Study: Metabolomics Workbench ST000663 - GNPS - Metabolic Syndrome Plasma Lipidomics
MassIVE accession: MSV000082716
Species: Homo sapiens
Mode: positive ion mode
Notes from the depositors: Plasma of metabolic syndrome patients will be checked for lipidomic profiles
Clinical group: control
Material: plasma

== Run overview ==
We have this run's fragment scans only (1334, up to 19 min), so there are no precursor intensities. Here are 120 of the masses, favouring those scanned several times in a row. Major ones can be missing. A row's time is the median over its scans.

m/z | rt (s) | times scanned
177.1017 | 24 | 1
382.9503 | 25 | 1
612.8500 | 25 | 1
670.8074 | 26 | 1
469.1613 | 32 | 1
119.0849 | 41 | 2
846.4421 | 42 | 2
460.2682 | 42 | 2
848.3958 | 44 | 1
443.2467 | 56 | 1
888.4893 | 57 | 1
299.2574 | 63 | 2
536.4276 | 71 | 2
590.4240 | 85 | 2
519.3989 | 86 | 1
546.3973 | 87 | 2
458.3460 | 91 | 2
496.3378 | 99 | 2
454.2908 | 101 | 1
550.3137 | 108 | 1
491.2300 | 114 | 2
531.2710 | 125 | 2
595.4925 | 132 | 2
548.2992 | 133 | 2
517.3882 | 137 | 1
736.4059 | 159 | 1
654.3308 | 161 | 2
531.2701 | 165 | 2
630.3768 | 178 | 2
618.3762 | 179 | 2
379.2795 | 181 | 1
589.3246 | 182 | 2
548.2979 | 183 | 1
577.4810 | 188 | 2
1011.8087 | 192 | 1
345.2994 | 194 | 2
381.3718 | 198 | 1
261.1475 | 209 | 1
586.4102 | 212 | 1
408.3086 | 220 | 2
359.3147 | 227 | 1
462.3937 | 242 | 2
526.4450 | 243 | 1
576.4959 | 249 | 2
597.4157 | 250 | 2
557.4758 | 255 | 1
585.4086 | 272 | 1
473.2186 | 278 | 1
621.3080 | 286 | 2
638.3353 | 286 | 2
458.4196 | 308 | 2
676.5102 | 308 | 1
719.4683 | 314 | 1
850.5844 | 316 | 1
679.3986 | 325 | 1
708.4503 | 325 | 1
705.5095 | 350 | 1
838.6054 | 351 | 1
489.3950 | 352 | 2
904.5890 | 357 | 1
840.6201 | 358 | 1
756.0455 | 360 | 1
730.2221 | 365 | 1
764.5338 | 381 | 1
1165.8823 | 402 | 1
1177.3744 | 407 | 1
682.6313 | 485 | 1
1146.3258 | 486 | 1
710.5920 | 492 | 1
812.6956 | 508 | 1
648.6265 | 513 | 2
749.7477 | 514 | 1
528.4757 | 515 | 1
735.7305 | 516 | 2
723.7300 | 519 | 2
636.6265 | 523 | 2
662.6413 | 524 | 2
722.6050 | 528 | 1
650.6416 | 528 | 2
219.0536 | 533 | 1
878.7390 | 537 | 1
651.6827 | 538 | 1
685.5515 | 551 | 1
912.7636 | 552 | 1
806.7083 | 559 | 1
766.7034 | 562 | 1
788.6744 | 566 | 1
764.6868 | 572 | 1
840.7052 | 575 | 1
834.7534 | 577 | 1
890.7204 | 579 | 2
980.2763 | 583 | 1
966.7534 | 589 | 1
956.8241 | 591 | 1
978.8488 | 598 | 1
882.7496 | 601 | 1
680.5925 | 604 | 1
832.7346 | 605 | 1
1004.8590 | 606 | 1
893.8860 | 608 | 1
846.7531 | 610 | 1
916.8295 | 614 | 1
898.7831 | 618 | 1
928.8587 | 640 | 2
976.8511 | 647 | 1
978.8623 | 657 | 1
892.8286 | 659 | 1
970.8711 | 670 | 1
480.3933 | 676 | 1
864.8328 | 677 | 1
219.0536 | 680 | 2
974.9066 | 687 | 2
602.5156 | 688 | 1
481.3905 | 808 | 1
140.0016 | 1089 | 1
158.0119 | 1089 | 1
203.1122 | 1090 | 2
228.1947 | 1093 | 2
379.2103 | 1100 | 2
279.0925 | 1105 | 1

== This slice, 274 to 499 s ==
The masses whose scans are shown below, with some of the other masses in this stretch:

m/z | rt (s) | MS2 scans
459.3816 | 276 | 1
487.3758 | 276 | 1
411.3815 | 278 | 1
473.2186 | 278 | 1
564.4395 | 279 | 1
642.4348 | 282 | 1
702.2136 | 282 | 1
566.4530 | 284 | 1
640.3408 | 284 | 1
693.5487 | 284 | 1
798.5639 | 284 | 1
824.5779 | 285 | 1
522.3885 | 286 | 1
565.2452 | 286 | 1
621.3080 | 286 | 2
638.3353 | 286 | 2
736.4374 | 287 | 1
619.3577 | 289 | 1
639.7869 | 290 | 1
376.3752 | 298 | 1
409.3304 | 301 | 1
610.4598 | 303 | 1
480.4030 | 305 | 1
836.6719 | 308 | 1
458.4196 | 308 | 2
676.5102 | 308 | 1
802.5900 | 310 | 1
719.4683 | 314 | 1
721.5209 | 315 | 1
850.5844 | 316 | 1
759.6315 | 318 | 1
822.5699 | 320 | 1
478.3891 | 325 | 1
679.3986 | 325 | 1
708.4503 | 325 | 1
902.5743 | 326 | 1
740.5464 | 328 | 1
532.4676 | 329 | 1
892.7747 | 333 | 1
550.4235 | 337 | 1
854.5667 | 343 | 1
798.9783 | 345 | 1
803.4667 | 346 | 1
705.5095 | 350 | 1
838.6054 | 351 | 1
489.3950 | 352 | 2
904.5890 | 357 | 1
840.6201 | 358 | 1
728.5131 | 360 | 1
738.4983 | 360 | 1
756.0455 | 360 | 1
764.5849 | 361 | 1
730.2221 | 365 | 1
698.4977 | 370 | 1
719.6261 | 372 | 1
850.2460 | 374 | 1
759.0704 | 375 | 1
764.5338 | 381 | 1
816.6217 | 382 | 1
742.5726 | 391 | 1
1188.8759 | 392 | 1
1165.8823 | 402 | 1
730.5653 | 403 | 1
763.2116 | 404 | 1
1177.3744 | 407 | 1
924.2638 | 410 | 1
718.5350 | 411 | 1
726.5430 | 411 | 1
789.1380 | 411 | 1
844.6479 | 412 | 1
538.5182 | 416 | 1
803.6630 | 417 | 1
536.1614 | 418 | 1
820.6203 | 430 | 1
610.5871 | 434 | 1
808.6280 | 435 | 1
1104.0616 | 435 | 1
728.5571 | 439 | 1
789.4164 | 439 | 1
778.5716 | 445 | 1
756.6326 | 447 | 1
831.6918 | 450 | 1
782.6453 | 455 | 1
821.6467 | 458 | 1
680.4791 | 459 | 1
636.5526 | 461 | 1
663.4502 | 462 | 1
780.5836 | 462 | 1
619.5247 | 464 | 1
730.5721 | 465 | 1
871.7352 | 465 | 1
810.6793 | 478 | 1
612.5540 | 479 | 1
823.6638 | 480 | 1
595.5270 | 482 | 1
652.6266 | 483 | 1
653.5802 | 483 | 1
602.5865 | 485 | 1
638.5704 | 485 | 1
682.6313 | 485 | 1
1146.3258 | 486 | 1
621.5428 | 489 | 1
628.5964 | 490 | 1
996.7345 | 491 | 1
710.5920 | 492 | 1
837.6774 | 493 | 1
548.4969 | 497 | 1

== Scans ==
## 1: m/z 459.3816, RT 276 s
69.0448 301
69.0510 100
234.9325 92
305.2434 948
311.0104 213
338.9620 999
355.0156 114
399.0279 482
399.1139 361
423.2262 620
Tentative composition C28H52NaO3+. Another ion of the same compound would help confirm this.

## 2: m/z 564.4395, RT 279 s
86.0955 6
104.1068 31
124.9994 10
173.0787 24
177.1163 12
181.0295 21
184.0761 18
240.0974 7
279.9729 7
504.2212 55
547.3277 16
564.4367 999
Tentative composition C30H63NO6P+.

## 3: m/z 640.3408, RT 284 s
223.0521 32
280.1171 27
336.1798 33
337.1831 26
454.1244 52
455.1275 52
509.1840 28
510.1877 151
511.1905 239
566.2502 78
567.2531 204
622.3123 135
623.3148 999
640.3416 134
Precursor loses NH3 to 623.3148. Formula candidates: C31H50N3O11+, score 0.22. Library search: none.

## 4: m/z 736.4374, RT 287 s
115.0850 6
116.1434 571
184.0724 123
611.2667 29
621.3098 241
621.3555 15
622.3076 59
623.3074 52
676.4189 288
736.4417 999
Precursor loses C2H4O2 to 676.4189. Small ions: 116.1434 C7H18N+. No formula scored well. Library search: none.

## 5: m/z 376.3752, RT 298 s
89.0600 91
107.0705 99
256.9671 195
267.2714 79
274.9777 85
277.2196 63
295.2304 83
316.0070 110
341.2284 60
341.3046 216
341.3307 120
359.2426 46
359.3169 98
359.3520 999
Small ions: 107.0705 C4H11O3+, 89.0600 C4H9O2+. No formula scored well. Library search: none.

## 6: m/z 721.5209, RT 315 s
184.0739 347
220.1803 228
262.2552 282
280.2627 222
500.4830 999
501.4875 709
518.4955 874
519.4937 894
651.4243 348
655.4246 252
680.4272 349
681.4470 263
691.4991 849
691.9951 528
Tentative composition C39H75N2NaO6P+. Another ion of the same compound would help confirm this.

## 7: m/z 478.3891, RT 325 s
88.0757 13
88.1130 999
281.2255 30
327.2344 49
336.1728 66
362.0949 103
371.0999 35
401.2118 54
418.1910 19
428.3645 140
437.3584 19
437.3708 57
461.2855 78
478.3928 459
Small ions: 88.1130 C5H14N+. Formula candidates: C29H52NO4+, score 0.18. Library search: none.

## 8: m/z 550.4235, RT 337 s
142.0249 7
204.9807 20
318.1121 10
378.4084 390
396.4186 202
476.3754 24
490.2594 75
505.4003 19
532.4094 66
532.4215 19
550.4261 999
Tentative composition C29H61NO6P+. A better scan would help confirm this. Confidence 0.72.
Annotated peaks:
  550.4261: C29H61NO6P+ precursor
  532.4094: C29H59NO5P+ (H2O lost)
  505.4003: C28H58O5P+ (CH3NO lost)
  396.4186: C26H54NO+
  378.4084: C26H52N+

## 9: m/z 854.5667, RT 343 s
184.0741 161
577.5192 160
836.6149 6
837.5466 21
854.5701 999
Tentative composition C43H85NO13P+. Confidence 0.59.
Annotated peaks:
  854.5701: C43H85NO13P+ precursor
  837.5466: C43H82O13P+ (NH3 lost)
  577.5192: C37H69O4+
  184.0741: C5H15NO4P+

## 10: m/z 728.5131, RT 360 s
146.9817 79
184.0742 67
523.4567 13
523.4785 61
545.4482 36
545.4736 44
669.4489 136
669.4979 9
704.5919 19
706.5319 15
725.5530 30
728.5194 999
Likely the lipid PC 30:0 (C38H76NO8P, [M+Na]+). Confidence 0.77.
Annotated peaks:
  728.5194: C38H76NNaO8P+ precursor
  669.4489: C35H67NaO8P+ (C3H9N lost)
  146.9817: C2H5NaO4P+

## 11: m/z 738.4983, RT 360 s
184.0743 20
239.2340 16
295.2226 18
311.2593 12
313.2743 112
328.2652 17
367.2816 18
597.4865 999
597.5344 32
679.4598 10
Ion formula C41H73NO8P+; adduct and structure open.

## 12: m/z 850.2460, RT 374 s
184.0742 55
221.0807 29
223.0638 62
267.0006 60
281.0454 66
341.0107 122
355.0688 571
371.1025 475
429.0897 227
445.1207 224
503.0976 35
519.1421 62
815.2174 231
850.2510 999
Reads as siloxane background ion. Confidence 0.95.

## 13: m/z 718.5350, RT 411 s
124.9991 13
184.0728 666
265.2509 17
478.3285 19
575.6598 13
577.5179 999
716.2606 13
Tentative composition C39H77NO8P+. Confidence 0.81. Class: Glycerophospholipids.
Annotated peaks:
  577.5179: C37H69O4+
  184.0728: C5H15NO4P+

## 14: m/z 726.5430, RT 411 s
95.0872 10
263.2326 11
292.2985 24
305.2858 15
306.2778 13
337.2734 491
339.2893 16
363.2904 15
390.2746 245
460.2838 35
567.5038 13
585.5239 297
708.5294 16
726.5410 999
[M+H]+ of PE O-36:4, C41H76NO7P. Confidence 0.99.
Annotated peaks:
  726.5410: C41H77NO7P+ precursor
  585.5239: C39H69O3+
  460.2838: C23H43NO6P+
  390.2746: C20H41NO4P+
  337.2734: C21H37O3+
  292.2985: C20H38N+

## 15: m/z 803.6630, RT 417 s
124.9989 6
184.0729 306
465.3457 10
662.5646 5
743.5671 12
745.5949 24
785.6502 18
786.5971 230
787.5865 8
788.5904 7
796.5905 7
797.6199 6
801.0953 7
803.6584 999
Ion C45H92N2O7P+, likely [M+H]+ of C45H91N2O7P; structure open. Confidence 0.75.
Annotated peaks:
  803.6584: C45H92N2O7P+ precursor
  785.6502: C45H90N2O6P+ (H2O lost)
  184.0729: C5H15NO4P+

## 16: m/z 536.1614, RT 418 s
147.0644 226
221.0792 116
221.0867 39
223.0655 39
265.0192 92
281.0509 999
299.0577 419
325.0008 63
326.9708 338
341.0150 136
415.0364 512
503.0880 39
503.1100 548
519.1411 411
Reads as siloxane background ion. Confidence 0.95.

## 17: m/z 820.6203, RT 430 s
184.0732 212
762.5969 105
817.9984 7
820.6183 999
Ion C48H87NO7P+, likely [M+H]+ of C48H86NO7P; structure open. Confidence 0.83. Class: Glycerophospholipids.
Annotated peaks:
  820.6183: C48H87NO7P+ precursor
  762.5969: C46H83O6P+•
  184.0732: C5H15NO4P+

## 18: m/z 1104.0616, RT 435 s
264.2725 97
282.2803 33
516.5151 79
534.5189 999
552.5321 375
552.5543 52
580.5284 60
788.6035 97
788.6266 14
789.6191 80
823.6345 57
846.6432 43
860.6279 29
Tentative composition C70H139N2O6+. Some main peaks are unassigned, so the spectrum may be mixed.

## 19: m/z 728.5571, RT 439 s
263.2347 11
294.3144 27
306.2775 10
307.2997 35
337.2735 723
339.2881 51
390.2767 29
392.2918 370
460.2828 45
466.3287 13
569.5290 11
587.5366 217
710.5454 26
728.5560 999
A weak lead: PE O-36:3, C41H78NO7P, [M+H]+. Confidence 0.52.
Annotated peaks:
  728.5560: C41H79NO7P+ precursor
  587.5366: C39H71O3+
  460.2828: C23H43NO6P+
  392.2918: C20H43NO4P+
  390.2767: C20H41NO4P+
  339.2881: C21H39O3+
  337.2735: C21H37O3+
  307.2997: C21H39O+

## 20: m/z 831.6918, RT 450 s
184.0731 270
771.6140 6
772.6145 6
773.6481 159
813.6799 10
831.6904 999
Ion C47H96N2O7P+, likely [M+H]+ of C47H95N2O7P; structure open. A better scan would help confirm this. Confidence 0.73.
Annotated peaks:
  831.6904: C47H96N2O7P+ precursor
  184.0731: C5H15NO4P+

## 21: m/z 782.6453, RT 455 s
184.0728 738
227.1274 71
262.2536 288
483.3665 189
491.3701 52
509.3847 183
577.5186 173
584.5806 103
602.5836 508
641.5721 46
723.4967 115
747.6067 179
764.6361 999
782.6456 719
Precursor loses H2O to 764.6361, C6H12O6 to 602.5836. No formula scored well. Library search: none.

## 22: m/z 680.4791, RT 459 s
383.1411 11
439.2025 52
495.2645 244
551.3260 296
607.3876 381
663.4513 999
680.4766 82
Likely Tris(2,4-di-tert-butylphenyl)phosphate, CC(C)(C)c1ccc(OP(=O)(Oc2ccc(C(C)(C)C)cc2C(C)(C)C)Oc2ccc(C(C)(C)C)cc2C(C)(C)C)c(C(C)(C)C)c1 or a close isomer (C42H63O4P, [M+NH4]+). Confidence 0.78.
Annotated peaks:
  680.4766: C42H67NO4P+ precursor
  663.4513: C42H64O4P+ (NH3 lost)
  607.3876: C38H56O4P+ (C4H11N lost)
  551.3260: C34H48O4P+
  495.2645: C30H40O4P+
  439.2025: C26H32O4P+
Structure candidates for C42H63O4P [M+NH4]+, most likely first:
  Tris(2,4-di-tert-butylphenyl)phosphate, CC(C)(C)c1ccc(OP(=O)(Oc2ccc(C(C)(C)C)cc2C(C)(C)C)Oc2ccc(C(C)(C)C)cc2C(C)(C)C)c(C(C)(C)C)c1 (39%)
  tris(3,5-ditert-butylphenyl) phosphate, CC(C)(C)c1cc(OP(=O)(Oc2cc(C(C)(C)C)cc(C(C)(C)C)c2)Oc2cc(C(C)(C)C)cc(C(C)(C)C)c2)cc(C(C)(C)C)c1 (4%)
  other (57%)

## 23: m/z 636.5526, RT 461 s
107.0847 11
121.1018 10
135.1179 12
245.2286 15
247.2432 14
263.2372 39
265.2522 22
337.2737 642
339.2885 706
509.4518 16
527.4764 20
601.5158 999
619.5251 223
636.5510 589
[M+NH4]+ of DG 18:1_18:2, C39H70O5 (rule-based lipid annotation).
Annotated peaks:
  636.5510: C39H74NO5+ precursor
  601.5158: C39H69O4+ (H2O + NH3 lost)
  339.2885: C21H39O3+
  337.2737: C21H37O3+

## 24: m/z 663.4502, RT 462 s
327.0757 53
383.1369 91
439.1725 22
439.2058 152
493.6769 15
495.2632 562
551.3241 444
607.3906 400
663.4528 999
Comes out with scan 22, and together they fit one molecule, C42H63O4P, as [M+NH4]+ there and [M+H]+ here. C42H63O4P, seen as [M+H]+. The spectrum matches Tris(2,4-di-tert-butylphenyl)phosphate, CC(C)(C)c1ccc(OP(=O)(Oc2ccc(C(C)(C)C)cc2C(C)(C)C)Oc2ccc(C(C)(C)C)cc2C(C)(C)C)c(C(C)(C)C)c1 (MSI level 2).
Annotated peaks:
  663.4528: C42H64O4P+ precursor
  607.3906: C38H56O4P+ (C4H8 lost)
  495.2632: C30H40O4P+
  439.2058: C26H32O4P+

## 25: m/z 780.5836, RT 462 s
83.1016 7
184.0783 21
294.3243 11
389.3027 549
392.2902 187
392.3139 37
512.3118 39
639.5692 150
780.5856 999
A weak lead: PE O-40:5, C45H82NO7P, [M+H]+. Confidence 0.52.
Annotated peaks:
  780.5856: C45H83NO7P+ precursor
  639.5692: C43H75O3+
  512.3118: C27H47NO6P+
  392.2902: C20H43NO4P+
  389.3027: C25H41O3+

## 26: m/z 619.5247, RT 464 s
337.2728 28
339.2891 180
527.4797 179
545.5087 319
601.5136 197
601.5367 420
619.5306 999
Elutes with scan 23, and together they fit one molecule, C39H70O5, as [M+NH4]+ there and [M+H]+ here. So this ion is probably C39H71O5+.

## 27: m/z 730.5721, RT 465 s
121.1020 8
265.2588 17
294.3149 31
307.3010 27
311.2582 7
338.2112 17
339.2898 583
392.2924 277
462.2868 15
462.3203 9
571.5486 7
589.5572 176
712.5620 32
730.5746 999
A weak lead: PE O-36:2, C41H80NO7P, [M+H]+. Confidence 0.55.
Annotated peaks:
  730.5746: C41H81NO7P+ precursor
  712.5620: C41H79NO6P+ (H2O lost)
  589.5572: C39H73O3+
  339.2898: C21H39O3+
  307.3010: C21H39O+
  294.3149: C20H40N+

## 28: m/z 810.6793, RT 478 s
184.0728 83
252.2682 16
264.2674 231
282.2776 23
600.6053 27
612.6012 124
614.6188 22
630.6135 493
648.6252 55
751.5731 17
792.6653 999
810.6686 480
Ion formula C48H92NO8+; adduct and structure open.

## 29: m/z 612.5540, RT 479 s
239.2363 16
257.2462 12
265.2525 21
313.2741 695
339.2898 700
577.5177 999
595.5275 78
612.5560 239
DG 16:0_18:1, C37H70O5, [M+NH4]+; diacylglycerol by its class-specific fragments.
Annotated peaks:
  612.5560: C37H74NO5+ precursor
  595.5275: C37H71O5+ (NH3 lost)
  577.5177: C37H69O4+ (H2O + NH3 lost)
  339.2898: C21H39O3+
  313.2741: C19H37O3+

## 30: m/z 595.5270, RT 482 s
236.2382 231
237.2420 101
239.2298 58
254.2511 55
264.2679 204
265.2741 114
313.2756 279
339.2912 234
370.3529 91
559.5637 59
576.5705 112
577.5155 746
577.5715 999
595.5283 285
Comes out with scan 29, and the two masses fit one molecule, C37H70O5, as [M+NH4]+ there and [M+H]+ here. That would make the ion C37H71O5+.

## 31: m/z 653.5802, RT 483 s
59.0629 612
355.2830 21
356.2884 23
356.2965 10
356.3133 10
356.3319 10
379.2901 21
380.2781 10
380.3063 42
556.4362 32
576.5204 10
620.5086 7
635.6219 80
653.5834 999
Tentative composition C39H77N2O5+. Another ion of the same compound would help confirm this.

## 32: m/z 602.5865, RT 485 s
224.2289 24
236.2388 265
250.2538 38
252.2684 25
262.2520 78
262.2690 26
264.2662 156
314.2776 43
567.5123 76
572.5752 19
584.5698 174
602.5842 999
Ion formula C40H76NO2+; adduct and structure open. A better scan would help confirm this.

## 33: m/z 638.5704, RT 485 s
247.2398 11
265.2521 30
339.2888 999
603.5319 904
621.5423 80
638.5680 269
[M+NH4]+ of DG 18:1_18:1, C39H72O5 (rule-based lipid annotation).
Annotated peaks:
  638.5680: C39H76NO5+ precursor
  621.5423: C39H73O5+ (NH3 lost)
  603.5319: C39H71O4+ (H2O + NH3 lost)
  339.2888: C21H39O3+

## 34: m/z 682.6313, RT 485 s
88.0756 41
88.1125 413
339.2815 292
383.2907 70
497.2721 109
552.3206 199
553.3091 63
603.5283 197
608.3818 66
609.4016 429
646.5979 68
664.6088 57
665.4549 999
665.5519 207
Tentative composition C42H84NO5+. A better scan would help confirm this.

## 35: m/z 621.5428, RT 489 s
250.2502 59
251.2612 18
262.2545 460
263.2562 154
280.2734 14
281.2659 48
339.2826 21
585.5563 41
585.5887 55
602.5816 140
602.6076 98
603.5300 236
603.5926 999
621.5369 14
Comes out with scan 33, and together they fit one molecule, C39H72O5, as [M+NH4]+ there and [M+H]+ here. The ion is then C39H73O5+.

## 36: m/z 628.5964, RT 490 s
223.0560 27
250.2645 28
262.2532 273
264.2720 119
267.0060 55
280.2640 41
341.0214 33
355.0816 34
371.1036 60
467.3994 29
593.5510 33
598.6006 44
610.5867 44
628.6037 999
Tentative composition C42H78NO2+. A better scan would help confirm this.

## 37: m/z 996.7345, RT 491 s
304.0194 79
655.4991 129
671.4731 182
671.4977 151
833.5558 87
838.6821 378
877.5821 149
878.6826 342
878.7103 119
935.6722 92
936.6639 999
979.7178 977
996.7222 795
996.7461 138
Ion formula C54H103NNaO13+; adduct and structure open. Another ion of the same compound would help confirm this.

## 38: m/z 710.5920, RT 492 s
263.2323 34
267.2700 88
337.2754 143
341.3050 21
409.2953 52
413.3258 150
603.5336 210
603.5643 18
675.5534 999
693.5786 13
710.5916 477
Tentative composition C42H80NO7+.
Annotated peaks:
  710.5916: C42H80NO7+ precursor
  675.5534: C42H75O6+ (H2O + NH3 lost)
  603.5336: C39H71O4+
  413.3258: C24H45O5+
  409.2953: C24H41O5+
  337.2754: C21H37O3+
  267.2700: C18H35O+

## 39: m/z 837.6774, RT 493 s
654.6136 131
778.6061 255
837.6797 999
[M+Na]+ of SM 42:1;O2, C47H95N2O6P. Confidence 0.94.
Annotated peaks:
  837.6797: C47H95N2NaO6P+ precursor
  778.6061: C44H86NNaO6P+ (C3H9N lost)

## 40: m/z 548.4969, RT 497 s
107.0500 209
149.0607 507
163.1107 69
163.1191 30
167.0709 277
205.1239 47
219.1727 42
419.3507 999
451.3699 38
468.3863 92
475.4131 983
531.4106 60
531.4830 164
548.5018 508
[M+NH4]+ of C35H62O3; a weak lead is Irganox 1076, CCCCCCCCCCCCCCCCCCOC(=O)CCc1cc(C(C)(C)C)c(O)c(C(C)(C)C)c1 or something close to it. Confidence 0.62.
Annotated peaks:
  548.5018: C35H66NO3+ precursor
  475.4131: C31H55O3+ (C4H11N lost)
  419.3507: C27H47O3+
  167.0709: C9H11O3+
  149.0607: C9H9O2+
  107.0500: C7H7O+

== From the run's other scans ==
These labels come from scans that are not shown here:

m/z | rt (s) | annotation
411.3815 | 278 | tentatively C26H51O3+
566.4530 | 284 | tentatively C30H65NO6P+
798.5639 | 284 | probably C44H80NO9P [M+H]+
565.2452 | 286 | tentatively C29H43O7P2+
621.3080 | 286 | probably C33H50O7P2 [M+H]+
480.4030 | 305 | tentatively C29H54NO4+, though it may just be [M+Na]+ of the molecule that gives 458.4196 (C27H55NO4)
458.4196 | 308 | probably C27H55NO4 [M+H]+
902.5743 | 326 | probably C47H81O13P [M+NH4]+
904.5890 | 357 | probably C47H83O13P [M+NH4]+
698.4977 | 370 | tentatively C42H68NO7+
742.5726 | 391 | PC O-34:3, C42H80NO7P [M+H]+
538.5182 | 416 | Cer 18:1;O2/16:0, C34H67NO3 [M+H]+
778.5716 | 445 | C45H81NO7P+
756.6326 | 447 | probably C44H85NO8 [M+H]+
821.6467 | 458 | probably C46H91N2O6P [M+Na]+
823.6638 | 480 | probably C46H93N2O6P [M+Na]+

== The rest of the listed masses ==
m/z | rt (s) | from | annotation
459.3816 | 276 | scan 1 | tentatively C28H52NaO3+
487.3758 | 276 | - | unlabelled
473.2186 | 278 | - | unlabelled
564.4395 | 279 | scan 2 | tentatively C30H63NO6P+
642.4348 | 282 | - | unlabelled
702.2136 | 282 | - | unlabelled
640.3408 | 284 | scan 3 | unlabelled
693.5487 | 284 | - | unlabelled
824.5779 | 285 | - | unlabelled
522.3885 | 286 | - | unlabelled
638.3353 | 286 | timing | probably [M+NH4]+ of the molecule that gives 621.3080 (C33H50O7P2)
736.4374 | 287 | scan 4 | unlabelled
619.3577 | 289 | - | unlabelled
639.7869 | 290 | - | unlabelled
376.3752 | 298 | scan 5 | unlabelled
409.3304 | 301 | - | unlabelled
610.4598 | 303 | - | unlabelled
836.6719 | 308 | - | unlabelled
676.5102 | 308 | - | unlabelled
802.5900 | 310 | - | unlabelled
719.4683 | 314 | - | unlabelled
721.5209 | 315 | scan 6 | tentatively C39H75N2NaO6P+
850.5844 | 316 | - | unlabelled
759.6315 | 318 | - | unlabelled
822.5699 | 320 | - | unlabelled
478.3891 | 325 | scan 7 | unlabelled
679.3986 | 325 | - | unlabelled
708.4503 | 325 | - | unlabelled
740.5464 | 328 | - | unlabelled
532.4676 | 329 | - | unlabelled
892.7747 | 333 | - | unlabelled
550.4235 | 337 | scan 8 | tentatively C29H61NO6P+
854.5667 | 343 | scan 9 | tentatively C43H85NO13P+
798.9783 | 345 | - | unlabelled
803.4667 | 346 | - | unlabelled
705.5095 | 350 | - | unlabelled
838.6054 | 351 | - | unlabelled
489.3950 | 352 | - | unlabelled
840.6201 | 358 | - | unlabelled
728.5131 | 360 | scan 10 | likely PC 30:0, C38H76NO8P [M+Na]+
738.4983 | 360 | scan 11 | probably C41H73NO8P+
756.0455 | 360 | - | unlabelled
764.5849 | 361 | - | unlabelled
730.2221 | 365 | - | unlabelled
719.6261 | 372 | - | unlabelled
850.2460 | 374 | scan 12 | probably a siloxane background ion
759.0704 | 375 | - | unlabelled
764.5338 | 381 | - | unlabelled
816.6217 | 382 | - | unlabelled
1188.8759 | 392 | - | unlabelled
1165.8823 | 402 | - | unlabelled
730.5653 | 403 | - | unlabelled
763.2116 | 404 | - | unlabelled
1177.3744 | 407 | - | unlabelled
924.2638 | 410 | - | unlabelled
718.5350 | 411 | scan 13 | tentatively C39H77NO8P+
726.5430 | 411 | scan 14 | PE O-36:4, C41H76NO7P [M+H]+
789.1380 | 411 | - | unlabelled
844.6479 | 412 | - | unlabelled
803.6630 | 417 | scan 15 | probably C45H91N2O7P [M+H]+
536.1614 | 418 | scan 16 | probably a siloxane background ion
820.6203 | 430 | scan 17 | probably C48H86NO7P [M+H]+
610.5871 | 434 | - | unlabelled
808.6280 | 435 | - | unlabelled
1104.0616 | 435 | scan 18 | tentatively C70H139N2O6+ (the spectrum may be mixed)
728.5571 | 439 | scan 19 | tentatively PE O-36:3, C41H78NO7P [M+H]+
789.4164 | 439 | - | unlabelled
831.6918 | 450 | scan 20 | probably C47H95N2O7P [M+H]+
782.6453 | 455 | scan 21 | unlabelled
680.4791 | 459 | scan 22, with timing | probably [M+NH4]+ of the molecule that gives 663.4502 (putatively Tris(2,4-di-tert-butylphenyl)phosphate), usually a lab contaminant
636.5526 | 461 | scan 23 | DG 18:1_18:2, C39H70O5 [M+NH4]+
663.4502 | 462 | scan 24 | putatively Tris(2,4-di-tert-butylphenyl)phosphate, C42H63O4P [M+H]+, usually a lab contaminant
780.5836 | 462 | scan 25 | tentatively PE O-40:5, C45H82NO7P [M+H]+
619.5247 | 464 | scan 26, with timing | probably [M+H]+ of the molecule that gives 636.5526 (DG 18:1_18:2)
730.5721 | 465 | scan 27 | tentatively PE O-36:2, C41H80NO7P [M+H]+
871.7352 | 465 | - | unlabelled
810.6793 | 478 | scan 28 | probably C48H92NO8+
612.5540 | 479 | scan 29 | DG 16:0_18:1, C37H70O5 [M+NH4]+
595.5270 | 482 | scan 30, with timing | probably [M+H]+ of the molecule that gives 612.5540 (DG 16:0_18:1)
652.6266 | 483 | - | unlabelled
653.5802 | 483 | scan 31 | tentatively C39H77N2O5+
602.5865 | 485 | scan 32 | probably C40H76NO2+
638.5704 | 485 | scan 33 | DG 18:1_18:1, C39H72O5 [M+NH4]+
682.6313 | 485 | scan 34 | tentatively C42H84NO5+
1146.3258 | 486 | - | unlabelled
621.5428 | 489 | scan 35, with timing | probably [M+H]+ of the molecule that gives 638.5704 (DG 18:1_18:1)
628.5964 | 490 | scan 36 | tentatively C42H78NO2+
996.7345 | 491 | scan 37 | probably C54H103NNaO13+
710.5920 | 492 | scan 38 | tentatively C42H80NO7+
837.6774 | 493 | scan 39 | SM 42:1;O2, C47H95N2O6P [M+Na]+
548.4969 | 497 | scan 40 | tentatively Irganox 1076 or an isomer, C35H62O3 [M+NH4]+, usually a lab contaminant

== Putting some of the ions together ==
- At 286 s, 2 masses probably come from one molecule, C33H50O7P2: 621.3080 [M+H]+ and 638.3353 [M+NH4]+.
- At 461 s, 2 masses probably come from one molecule, DG 18:1_18:2 (C39H70O5): 636.5526 [M+NH4]+ and 619.5247 [M+H]+.
- At 462 s, 2 masses probably come from one molecule, putatively Tris(2,4-di-tert-butylphenyl)phosphate (C42H63O4P), usually a lab contaminant: 663.4502 [M+H]+ and 680.4791 [M+NH4]+.
- At 479 s, 2 masses probably come from one molecule, DG 16:0_18:1 (C37H70O5): 612.5540 [M+NH4]+ and 595.5270 [M+H]+.
- At 485 s, 2 masses probably come from one molecule, DG 18:1_18:1 (C39H72O5): 638.5704 [M+NH4]+ and 621.5428 [M+H]+.